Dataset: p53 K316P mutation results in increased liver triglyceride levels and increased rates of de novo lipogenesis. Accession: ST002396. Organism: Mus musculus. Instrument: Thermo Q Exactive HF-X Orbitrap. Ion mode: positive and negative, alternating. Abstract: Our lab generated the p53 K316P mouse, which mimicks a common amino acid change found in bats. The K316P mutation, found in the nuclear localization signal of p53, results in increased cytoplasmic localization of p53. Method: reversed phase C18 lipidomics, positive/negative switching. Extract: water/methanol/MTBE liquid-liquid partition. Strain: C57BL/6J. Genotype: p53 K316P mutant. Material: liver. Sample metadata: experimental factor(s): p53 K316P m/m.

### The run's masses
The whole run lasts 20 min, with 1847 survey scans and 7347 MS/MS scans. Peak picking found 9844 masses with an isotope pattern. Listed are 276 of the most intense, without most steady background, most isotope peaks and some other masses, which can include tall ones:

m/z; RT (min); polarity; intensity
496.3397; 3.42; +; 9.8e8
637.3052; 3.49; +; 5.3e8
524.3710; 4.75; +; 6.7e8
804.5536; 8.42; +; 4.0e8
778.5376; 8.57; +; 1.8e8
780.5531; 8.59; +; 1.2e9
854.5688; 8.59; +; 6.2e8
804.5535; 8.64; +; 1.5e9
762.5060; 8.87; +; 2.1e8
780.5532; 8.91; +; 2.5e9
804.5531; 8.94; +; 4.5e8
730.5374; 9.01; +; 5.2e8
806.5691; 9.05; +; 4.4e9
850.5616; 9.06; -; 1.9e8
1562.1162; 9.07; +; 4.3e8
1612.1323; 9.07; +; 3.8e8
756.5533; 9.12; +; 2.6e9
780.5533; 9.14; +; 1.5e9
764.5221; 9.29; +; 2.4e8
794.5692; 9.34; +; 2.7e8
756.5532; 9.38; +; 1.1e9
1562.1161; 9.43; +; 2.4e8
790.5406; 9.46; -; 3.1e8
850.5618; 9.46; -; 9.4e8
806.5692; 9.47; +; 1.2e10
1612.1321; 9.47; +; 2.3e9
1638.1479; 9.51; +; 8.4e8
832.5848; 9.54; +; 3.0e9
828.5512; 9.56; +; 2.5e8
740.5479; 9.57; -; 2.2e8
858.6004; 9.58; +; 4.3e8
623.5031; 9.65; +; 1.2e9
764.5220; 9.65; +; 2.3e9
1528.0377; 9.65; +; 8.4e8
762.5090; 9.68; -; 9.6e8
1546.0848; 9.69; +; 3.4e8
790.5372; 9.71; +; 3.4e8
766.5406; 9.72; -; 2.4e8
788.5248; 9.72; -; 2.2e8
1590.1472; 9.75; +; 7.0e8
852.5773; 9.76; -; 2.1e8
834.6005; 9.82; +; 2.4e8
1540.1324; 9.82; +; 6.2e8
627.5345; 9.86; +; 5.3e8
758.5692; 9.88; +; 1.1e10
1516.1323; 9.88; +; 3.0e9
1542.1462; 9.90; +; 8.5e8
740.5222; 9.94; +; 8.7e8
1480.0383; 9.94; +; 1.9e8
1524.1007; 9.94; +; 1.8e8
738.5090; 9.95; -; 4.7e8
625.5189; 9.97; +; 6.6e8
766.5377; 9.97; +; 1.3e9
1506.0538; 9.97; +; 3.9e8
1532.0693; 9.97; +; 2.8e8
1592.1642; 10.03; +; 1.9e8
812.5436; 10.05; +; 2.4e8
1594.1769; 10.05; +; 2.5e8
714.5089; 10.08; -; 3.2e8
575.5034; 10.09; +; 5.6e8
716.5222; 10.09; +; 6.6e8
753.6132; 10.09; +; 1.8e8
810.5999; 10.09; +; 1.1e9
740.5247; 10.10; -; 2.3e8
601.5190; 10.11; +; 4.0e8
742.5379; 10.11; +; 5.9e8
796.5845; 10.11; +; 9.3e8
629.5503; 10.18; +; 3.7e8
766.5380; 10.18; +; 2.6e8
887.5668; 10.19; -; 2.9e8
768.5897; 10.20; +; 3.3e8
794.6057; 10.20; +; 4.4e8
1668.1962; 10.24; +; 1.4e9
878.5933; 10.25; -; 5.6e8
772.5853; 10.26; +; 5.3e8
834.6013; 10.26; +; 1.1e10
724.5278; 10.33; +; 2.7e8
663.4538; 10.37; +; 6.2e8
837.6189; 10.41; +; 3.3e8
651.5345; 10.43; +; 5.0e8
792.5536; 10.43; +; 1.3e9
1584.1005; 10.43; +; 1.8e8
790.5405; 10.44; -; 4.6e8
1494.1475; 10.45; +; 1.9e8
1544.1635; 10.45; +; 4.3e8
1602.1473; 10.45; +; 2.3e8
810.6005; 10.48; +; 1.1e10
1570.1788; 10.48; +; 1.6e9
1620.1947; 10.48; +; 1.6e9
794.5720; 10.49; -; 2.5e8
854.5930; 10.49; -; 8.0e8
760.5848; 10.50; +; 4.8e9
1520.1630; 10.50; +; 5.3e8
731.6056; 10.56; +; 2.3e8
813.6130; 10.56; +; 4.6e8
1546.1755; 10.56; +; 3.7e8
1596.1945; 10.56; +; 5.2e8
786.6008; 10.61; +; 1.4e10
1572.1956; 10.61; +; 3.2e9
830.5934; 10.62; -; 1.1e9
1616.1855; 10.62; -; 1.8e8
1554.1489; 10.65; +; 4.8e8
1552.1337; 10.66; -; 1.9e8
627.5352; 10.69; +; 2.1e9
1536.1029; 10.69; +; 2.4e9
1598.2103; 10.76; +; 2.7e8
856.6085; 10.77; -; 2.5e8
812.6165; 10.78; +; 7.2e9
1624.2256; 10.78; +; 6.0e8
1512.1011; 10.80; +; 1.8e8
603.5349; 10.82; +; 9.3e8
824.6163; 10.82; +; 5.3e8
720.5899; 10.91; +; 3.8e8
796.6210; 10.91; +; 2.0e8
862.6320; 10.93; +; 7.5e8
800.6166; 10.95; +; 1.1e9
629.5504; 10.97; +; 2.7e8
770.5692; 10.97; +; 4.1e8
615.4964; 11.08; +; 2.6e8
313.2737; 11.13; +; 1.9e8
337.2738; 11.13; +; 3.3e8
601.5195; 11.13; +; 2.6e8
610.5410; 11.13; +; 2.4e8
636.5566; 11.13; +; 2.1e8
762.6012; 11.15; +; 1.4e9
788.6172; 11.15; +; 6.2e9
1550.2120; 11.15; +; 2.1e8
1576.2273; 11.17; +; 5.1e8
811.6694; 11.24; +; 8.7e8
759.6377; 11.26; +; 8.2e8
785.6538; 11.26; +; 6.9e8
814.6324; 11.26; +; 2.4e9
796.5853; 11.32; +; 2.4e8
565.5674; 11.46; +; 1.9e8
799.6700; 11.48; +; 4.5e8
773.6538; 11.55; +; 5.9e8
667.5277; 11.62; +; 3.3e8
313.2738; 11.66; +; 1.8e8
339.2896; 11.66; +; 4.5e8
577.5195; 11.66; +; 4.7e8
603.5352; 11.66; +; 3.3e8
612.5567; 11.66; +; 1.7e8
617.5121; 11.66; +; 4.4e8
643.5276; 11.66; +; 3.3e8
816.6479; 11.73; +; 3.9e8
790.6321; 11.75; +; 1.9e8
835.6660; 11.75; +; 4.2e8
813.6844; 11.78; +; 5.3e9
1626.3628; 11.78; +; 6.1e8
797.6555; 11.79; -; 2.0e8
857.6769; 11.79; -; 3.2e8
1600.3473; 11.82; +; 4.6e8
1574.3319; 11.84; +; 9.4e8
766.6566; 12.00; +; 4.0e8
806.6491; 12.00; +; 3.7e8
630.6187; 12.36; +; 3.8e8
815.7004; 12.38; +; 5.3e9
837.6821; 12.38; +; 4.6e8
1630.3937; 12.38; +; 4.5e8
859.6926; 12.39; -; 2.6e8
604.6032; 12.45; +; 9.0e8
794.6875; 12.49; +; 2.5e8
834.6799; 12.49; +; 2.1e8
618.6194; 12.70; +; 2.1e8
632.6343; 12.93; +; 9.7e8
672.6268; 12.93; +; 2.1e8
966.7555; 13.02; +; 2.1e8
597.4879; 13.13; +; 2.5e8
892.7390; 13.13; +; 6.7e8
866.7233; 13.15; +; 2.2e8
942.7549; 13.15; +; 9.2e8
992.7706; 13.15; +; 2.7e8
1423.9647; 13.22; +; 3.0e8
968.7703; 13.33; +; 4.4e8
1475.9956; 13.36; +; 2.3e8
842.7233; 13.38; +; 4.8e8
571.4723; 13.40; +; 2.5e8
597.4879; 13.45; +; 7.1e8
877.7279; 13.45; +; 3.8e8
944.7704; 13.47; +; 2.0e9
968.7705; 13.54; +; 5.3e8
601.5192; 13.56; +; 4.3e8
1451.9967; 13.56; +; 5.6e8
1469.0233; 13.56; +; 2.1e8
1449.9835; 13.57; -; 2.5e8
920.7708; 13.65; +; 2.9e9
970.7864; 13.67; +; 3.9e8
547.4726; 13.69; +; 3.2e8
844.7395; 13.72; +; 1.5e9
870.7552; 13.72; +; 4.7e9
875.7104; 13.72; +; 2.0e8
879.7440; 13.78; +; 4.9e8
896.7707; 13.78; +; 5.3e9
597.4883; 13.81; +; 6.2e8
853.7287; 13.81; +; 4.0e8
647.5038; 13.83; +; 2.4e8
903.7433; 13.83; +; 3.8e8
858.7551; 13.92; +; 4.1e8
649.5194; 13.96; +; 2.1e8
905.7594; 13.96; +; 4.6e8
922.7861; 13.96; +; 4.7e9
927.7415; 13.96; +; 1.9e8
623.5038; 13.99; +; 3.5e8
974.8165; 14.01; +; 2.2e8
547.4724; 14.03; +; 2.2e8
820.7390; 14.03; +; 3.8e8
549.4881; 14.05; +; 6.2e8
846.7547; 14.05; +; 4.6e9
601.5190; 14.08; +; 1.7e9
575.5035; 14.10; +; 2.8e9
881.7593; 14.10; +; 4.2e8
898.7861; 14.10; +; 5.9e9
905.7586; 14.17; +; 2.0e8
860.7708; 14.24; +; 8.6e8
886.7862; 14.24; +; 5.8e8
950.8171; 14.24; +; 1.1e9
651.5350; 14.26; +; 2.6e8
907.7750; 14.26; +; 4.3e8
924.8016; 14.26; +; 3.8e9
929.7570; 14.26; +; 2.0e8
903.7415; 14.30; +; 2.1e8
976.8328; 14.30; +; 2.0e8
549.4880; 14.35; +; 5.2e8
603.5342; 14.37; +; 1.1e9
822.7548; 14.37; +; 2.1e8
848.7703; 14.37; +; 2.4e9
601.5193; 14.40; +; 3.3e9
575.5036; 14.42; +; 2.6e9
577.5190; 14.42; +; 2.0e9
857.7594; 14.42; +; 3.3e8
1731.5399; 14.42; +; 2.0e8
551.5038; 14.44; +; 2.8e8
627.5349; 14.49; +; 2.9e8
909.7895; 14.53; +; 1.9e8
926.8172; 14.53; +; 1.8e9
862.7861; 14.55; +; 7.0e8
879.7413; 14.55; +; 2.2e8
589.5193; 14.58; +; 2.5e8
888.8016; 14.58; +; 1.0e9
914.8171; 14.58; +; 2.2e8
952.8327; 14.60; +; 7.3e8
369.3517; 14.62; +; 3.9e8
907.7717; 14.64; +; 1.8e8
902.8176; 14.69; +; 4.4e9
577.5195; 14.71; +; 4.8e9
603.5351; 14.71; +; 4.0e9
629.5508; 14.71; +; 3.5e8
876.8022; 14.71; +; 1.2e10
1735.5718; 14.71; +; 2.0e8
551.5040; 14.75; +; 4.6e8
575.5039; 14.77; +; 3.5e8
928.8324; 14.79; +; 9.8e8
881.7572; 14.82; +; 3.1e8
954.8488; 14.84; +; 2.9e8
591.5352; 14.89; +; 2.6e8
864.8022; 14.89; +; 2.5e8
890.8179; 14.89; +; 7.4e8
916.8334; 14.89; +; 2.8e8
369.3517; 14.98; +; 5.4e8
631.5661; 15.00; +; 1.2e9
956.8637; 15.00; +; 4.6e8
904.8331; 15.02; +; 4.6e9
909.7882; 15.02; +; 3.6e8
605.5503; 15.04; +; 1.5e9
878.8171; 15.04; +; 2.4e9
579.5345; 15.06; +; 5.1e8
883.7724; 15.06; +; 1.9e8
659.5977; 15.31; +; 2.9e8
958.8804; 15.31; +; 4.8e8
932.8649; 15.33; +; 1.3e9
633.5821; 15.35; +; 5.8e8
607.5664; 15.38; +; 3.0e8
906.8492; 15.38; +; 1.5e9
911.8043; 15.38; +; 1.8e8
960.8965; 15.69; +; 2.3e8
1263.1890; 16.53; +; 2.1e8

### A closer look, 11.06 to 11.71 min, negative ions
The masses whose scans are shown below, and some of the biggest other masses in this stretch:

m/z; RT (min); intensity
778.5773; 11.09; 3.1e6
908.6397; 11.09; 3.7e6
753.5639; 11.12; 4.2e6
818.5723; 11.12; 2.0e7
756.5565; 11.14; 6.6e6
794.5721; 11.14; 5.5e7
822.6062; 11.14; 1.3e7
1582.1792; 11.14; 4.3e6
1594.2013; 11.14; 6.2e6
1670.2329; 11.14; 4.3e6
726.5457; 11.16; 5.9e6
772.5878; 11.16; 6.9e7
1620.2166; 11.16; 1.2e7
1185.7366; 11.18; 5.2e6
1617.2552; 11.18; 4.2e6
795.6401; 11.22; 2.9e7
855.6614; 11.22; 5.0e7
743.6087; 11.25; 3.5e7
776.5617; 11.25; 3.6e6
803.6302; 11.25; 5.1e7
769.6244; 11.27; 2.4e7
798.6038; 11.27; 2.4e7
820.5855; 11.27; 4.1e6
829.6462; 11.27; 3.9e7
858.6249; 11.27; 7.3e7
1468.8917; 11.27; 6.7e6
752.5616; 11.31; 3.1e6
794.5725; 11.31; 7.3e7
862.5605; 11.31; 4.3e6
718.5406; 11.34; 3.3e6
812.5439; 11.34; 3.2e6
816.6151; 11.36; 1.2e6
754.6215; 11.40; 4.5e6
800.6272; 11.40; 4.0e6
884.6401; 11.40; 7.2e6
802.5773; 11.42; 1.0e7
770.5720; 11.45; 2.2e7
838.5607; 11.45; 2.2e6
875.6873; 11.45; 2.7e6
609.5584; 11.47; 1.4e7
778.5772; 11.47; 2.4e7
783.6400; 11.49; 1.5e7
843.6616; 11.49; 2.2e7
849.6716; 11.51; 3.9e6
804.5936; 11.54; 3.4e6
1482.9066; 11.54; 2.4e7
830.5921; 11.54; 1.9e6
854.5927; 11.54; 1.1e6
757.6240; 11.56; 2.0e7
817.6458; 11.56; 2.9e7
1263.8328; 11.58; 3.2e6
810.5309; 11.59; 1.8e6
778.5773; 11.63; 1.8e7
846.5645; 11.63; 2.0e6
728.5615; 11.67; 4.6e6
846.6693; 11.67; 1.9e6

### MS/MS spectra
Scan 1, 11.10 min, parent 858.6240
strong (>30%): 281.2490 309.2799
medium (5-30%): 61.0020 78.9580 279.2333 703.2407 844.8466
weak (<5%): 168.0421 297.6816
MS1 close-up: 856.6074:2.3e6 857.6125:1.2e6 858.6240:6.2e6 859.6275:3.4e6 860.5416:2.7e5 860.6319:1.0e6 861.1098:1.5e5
Likely formula C46H88NO8P ([M+HCOO]-, ion C47H89NO10P-). Likely class: Glycerophospholipids.
Peak assignments: 309.2799: C20H37O2-; 281.2490: C18H33O2-; 279.2333: C18H31O2-

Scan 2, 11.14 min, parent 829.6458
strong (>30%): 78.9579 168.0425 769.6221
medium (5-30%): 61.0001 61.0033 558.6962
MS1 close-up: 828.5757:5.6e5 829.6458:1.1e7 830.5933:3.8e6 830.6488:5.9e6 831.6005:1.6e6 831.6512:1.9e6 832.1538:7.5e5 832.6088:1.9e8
sphingomyelin; SM 40:2;O2; C45H89N2O6P; [M+HCOO]-. Sum composition; the individual chains are not resolved.
Peak assignments: 168.0425: C8H8O4-•

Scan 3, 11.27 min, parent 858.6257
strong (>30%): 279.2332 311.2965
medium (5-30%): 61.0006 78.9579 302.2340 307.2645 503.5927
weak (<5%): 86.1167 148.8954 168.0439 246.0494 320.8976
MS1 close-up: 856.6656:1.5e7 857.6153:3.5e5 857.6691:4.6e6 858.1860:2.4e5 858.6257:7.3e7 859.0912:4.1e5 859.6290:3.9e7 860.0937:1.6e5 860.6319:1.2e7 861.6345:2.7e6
Likely formula C46H88NO8P ([M+HCOO]-, ion C47H89NO10P-).
Peak assignments: 311.2965: C20H39O2-; 307.2645: C20H35O2-; 302.2340: C16H32NO4-; 279.2332: C18H31O2-; 168.0439: C4H11NO4P-

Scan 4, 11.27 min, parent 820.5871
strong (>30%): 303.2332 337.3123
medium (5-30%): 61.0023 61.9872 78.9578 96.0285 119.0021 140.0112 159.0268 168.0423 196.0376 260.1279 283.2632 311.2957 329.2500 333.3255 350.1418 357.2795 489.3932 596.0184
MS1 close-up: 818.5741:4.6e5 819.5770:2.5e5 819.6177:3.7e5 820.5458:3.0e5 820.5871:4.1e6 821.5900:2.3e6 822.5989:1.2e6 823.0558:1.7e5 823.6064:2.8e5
[M-H]- of PE 20:4_22:1, C47H84NO8P (rule-based lipid annotation). Double-bond positions are not determined.
Peak assignments: 350.1418: C21H20NO4-; 337.3123: C22H41O2-; 329.2500: C22H33O2-; 311.2957: C20H39O2-; 303.2332: C20H31O2-; 260.1279: C8H23NO6P-; 140.0112: C6H4O4-•

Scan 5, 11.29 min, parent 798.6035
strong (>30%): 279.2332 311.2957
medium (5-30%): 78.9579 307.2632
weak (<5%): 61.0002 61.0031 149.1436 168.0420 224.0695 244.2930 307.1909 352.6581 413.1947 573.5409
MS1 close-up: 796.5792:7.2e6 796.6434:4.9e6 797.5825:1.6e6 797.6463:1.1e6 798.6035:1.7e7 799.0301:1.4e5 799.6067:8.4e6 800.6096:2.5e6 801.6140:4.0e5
Composition C45H85NO8P-; not identified further. This ion alone may not settle the call.
Peak assignments: 311.2957: C20H39O2-; 279.2332: C18H31O2-

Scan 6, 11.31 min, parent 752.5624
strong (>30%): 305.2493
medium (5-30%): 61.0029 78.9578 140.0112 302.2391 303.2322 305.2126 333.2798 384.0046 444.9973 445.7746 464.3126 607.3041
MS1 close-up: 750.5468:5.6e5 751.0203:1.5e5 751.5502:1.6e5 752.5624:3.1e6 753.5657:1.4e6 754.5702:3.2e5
Likely formula C43H80NO7P ([M-H]-, ion C43H79NO7P-). Likely class: Glycerophospholipids.
Peak assignments: 333.2798: C22H37O2-; 305.2493: C20H33O2-; 305.2126: C19H29O3-

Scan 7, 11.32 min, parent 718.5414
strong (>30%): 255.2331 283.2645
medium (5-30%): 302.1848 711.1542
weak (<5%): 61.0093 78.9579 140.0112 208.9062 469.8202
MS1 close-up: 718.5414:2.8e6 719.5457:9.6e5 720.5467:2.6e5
The fragments point to phosphatidylethanolamine: PE 16:0_18:0, C39H78NO8P, [M-H]-.
Peak assignments: 283.2645: C18H35O2-; 255.2331: C16H31O2-

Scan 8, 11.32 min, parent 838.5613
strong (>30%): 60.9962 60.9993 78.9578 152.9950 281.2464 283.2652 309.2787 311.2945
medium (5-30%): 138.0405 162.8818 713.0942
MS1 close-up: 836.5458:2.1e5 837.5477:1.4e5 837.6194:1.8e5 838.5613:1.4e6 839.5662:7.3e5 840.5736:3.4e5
Composition C44H82NNaO10P-; not identified further. Likely class: Glycerophospholipids. This ion alone may not settle the call.
Peak assignments: 309.2787: C18H38NaO2-; 283.2652: C18H35O2-; 281.2464: C16H34NaO2-; 152.9950: CH7NaO5P-; 138.0405: C3H8NO5-

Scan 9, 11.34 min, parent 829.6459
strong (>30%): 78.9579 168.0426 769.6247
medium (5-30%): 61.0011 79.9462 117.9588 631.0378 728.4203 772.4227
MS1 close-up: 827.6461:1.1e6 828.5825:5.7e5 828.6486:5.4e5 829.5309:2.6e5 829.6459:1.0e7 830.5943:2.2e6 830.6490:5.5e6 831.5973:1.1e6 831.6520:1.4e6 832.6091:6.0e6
Fragments are those of a sphingomyelin. Mass fits SM 40:2;O2, C45H89N2O6P, as [M+HCOO]-.
Peak assignments: 769.6247: C44H86N2O6P- (loss of C2H4O2); 168.0426: C8H8O4-•

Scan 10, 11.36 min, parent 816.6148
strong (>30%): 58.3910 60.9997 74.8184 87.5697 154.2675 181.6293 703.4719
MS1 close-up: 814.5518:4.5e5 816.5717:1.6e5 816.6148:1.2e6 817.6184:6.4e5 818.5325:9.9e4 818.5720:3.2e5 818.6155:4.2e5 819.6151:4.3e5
Composition C46H87ClNO8-; not identified further. This ion alone may not settle the call. Much of the strong signal is not assigned to this ion.

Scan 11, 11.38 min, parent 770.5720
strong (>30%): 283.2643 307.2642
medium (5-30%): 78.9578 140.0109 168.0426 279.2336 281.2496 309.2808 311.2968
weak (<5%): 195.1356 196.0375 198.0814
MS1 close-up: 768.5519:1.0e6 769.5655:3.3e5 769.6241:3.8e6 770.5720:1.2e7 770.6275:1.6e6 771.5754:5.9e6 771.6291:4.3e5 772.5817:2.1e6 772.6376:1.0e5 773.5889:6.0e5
The fragments point to phosphatidylethanolamine: PE 18:0_20:2, C43H82NO8P, [M-H]-. Double-bond positions are not determined.
Peak assignments: 311.2968: C20H39O2-; 309.2808: C20H37O2-; 307.2642: C20H35O2-; 283.2643: C18H35O2-; 281.2496: C18H33O2-; 279.2336: C18H31O2-; 168.0426: C8H8O4-•

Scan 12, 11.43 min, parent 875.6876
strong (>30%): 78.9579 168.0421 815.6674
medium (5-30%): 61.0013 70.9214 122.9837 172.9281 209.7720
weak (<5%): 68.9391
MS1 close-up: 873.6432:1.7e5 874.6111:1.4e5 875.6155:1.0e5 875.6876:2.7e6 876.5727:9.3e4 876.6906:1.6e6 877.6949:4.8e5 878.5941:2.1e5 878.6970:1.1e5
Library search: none. No confident formula. Losses from the precursor: C2H4O2 to 815.6674. By mass alone: 168.0421 C6H6N3O3-.

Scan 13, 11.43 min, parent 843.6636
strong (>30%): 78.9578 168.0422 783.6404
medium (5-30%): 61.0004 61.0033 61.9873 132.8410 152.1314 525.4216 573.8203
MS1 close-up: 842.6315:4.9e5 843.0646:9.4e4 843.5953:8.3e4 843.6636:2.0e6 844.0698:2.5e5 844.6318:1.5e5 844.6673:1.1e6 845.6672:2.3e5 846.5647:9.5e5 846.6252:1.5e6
Composition C47H92N2O8P-; not identified further. A better scan would help confirm this.

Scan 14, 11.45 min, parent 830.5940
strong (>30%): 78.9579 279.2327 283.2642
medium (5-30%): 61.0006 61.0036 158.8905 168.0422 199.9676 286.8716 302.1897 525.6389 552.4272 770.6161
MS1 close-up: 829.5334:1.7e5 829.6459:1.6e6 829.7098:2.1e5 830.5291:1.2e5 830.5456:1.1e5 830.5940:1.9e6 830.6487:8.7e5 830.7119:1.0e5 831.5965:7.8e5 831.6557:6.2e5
Composition C45H85NO10P-; not identified further. A better scan would help confirm this.

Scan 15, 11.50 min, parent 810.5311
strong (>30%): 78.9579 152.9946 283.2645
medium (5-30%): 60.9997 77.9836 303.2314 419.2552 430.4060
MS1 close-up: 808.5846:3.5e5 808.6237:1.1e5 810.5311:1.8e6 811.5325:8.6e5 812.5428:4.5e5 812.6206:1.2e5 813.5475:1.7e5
Composition C44H77NO10P-; not identified further.

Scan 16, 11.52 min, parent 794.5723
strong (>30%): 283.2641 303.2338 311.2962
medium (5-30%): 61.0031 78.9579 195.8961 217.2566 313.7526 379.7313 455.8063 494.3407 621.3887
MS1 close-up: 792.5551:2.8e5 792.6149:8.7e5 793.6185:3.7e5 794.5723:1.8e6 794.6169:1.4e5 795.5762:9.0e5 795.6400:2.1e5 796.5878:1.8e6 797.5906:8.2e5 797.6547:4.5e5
Likely formula C45H82NO8P ([M-H]-, ion C45H81NO8P-). Likely class: Glycerophospholipids. A better scan would help confirm this.
Peak assignments: 494.3407: C28H49NO4P-; 311.2962: C20H39O2-; 303.2338: C20H31O2-; 283.2641: C18H35O2-

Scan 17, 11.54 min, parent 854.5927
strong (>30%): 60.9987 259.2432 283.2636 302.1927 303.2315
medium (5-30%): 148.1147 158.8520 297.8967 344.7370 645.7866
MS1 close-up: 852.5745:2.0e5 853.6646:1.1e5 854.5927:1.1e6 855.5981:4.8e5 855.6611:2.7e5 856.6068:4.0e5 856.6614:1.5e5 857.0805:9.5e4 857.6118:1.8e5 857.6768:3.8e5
Tentative composition C47H85NO10P-.

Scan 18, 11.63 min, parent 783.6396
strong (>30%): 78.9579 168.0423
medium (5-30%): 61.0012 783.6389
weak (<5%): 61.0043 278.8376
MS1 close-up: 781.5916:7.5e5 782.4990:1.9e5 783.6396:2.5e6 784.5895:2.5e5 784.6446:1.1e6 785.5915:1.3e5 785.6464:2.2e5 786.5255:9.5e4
Elutes with scan 13, whose fragments include this mass, so it may be a piece broken off in the ion source. Without that clue: Tentative composition C45H88N2O6P-.

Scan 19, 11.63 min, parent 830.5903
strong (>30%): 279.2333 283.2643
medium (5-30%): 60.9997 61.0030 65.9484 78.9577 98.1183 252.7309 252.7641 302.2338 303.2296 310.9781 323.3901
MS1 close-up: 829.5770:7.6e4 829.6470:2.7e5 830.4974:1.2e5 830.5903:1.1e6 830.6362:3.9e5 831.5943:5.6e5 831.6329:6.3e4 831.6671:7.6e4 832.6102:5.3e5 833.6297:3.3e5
Composition C45H85NO10P-; not identified further. Likely class: Glycerophospholipids. A better scan would help confirm this.
Peak assignments: 302.2338: C16H32NO4-; 283.2643: C18H35O2-; 279.2333: C18H31O2-

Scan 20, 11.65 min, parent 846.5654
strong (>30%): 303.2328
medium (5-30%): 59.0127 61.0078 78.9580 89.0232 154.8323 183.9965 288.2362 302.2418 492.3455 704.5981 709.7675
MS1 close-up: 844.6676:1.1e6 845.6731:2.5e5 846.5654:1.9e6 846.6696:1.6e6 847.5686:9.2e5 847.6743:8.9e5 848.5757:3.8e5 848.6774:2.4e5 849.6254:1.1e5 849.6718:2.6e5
Likely the lipid PE O-40:5 (C45H82NO7P, [M-H+HCOONa]-). This ion alone may not settle the call.
Peak assignments: 704.5981: C45H79NNaO3- (loss of CH3O6P); 492.3455: C23H52NNaO6P-

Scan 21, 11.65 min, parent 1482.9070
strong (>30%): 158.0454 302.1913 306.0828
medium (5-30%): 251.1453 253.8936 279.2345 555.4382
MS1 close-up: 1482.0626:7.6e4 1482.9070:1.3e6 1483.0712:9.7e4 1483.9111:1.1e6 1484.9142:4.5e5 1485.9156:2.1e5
Tentatively CCCCCCCCCCCCCC=CC(O)C(COC1OC(CO)C(OC2OC(CO)C(OC3OC(CO)C(O)C(O)C3NC(C)=O)C(OC3(C(=O)O)CC(O)C(NC(=O)CO)C(C(O)C(O)CO)O3)C2O)C(O)C1O)NC(=O)CCCCCCCCCCCCCCCCCCCCCCC or a related isomer (C73H133N3O27, [M-H]-). A better scan would help confirm this.
Chance of each structure for C73H133N3O27 [M-H]-: CCCCCCCCCCCCCC=CC(O)C(COC1OC(CO)C(OC2OC(CO)C(OC3OC(CO)C(O)C(O)C3NC(C)=O)C(OC3(C(=O)O)CC(O)C(NC(=O)CO)C(C(O)C(O)CO)O3)C2O)C(O)C1O)NC(=O)CCCCCCCCCCCCCCCCCCCCCCC: 0.14; something else: 0.86
Peak assignments: 302.1913: C22H24N-; 279.2345: C18H31O2-; 251.1453: C18H19O-

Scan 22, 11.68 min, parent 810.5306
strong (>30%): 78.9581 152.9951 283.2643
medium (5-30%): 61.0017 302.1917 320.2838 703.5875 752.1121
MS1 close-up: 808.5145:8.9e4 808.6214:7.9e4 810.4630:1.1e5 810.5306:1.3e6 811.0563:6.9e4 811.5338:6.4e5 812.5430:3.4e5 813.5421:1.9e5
Composition C44H77NO10P-; not identified further.

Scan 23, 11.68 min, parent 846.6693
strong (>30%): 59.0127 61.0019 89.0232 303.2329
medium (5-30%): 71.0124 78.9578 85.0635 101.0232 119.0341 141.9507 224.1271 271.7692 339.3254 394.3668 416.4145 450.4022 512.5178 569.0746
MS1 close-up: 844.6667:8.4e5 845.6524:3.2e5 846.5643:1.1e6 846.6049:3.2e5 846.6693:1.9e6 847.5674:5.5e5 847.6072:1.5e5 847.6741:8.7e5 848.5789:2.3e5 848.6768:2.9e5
Tentative composition C47H92NO11-.

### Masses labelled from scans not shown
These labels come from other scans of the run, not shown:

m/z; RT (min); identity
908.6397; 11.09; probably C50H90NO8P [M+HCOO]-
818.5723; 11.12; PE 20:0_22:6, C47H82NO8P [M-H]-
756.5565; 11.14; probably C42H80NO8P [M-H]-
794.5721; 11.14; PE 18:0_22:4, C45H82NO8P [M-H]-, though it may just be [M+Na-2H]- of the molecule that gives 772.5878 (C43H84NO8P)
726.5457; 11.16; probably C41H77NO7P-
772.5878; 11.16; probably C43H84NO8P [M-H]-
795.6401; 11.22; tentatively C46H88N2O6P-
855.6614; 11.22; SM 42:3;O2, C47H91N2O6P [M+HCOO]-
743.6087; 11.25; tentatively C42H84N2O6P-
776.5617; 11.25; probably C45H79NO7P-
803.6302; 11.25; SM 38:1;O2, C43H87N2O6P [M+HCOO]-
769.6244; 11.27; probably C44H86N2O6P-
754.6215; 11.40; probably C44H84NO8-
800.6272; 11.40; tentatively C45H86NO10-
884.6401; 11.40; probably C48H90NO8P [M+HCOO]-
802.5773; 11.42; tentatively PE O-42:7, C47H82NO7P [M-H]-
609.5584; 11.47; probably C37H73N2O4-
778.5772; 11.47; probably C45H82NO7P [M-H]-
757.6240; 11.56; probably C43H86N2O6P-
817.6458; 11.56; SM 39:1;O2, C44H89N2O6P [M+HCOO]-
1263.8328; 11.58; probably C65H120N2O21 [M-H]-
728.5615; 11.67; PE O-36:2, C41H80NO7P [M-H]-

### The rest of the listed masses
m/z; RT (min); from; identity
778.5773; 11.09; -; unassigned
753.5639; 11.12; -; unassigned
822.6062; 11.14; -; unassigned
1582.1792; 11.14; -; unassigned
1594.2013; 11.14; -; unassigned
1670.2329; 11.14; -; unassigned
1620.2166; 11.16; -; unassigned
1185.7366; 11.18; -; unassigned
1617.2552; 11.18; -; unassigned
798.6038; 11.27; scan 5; probably C45H85NO8P-
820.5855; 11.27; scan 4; PE 20:4_22:1, C47H84NO8P [M-H]-
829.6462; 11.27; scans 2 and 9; SM 40:2;O2, C45H89N2O6P [M+HCOO]-
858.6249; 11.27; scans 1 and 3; probably C46H88NO8P [M+HCOO]-
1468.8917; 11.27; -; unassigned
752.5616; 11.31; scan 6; probably C43H80NO7P [M-H]-
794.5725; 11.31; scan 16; probably C45H82NO8P [M-H]-
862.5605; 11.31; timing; probably [M-H+HCOONa]- of the molecule that gives 794.5725 (C45H82NO8P)
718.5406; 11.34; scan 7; PE 16:0_18:0, C39H78NO8P [M-H]-
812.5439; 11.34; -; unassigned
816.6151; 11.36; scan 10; probably C46H87ClNO8- (the spectrum may be mixed)
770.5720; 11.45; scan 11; PE 18:0_20:2, C43H82NO8P [M-H]-
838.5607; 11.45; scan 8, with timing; probably [M-H+HCOONa]- of the molecule that gives 770.5720 (PE 18:0_20:2)
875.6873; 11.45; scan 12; unassigned
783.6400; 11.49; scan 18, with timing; C45H88N2O6P-, probably an in-source fragment of the molecule that gives 843.6616 (C47H92N2O8P-)
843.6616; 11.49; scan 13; probably C47H92N2O8P-
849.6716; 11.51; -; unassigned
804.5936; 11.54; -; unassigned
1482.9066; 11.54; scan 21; tentatively CCCCCCCCCCCCCC=CC(O)C(COC1OC(CO)C(OC2OC(CO)C(OC3OC(CO)C(O)C(O)C3NC(C)=O)C(OC3(C(=O)O)CC(O)C(NC(=O)CO)C(C(O)C(O)CO)O3)C2O)C(O)C1O)NC(=O)CCCCCCCCCCCCCCCCCCCCCCC or an isomer, C73H133N3O27 [M-H]-
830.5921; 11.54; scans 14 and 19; probably C45H85NO10P-
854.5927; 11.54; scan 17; tentatively C47H85NO10P-
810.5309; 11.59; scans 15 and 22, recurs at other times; probably C44H77NO10P- (perhaps background, or a peak's tail)
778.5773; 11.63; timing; probably [M-H]- of the molecule that gives 846.5645 (likely PE O-40:5)
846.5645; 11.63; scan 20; likely PE O-40:5, C45H82NO7P [M-H+HCOONa]-
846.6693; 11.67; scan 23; tentatively C47H92NO11-

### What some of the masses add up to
- At 11.31 min, 2 masses probably come from one molecule, C45H82NO8P: 794.5725 [M-H]- and 862.5605 [M-H+HCOONa]-.
- At 11.45 min, 2 masses probably come from one molecule, PE 18:0_20:2 (C43H82NO8P): 770.5720 [M-H]- and 838.5607 [M-H+HCOONa]-.
- At 11.63 min, 2 masses probably come from one molecule, likely PE O-40:5 (C45H82NO7P): 846.5645 [M-H+HCOONa]- and 778.5773 [M-H]-.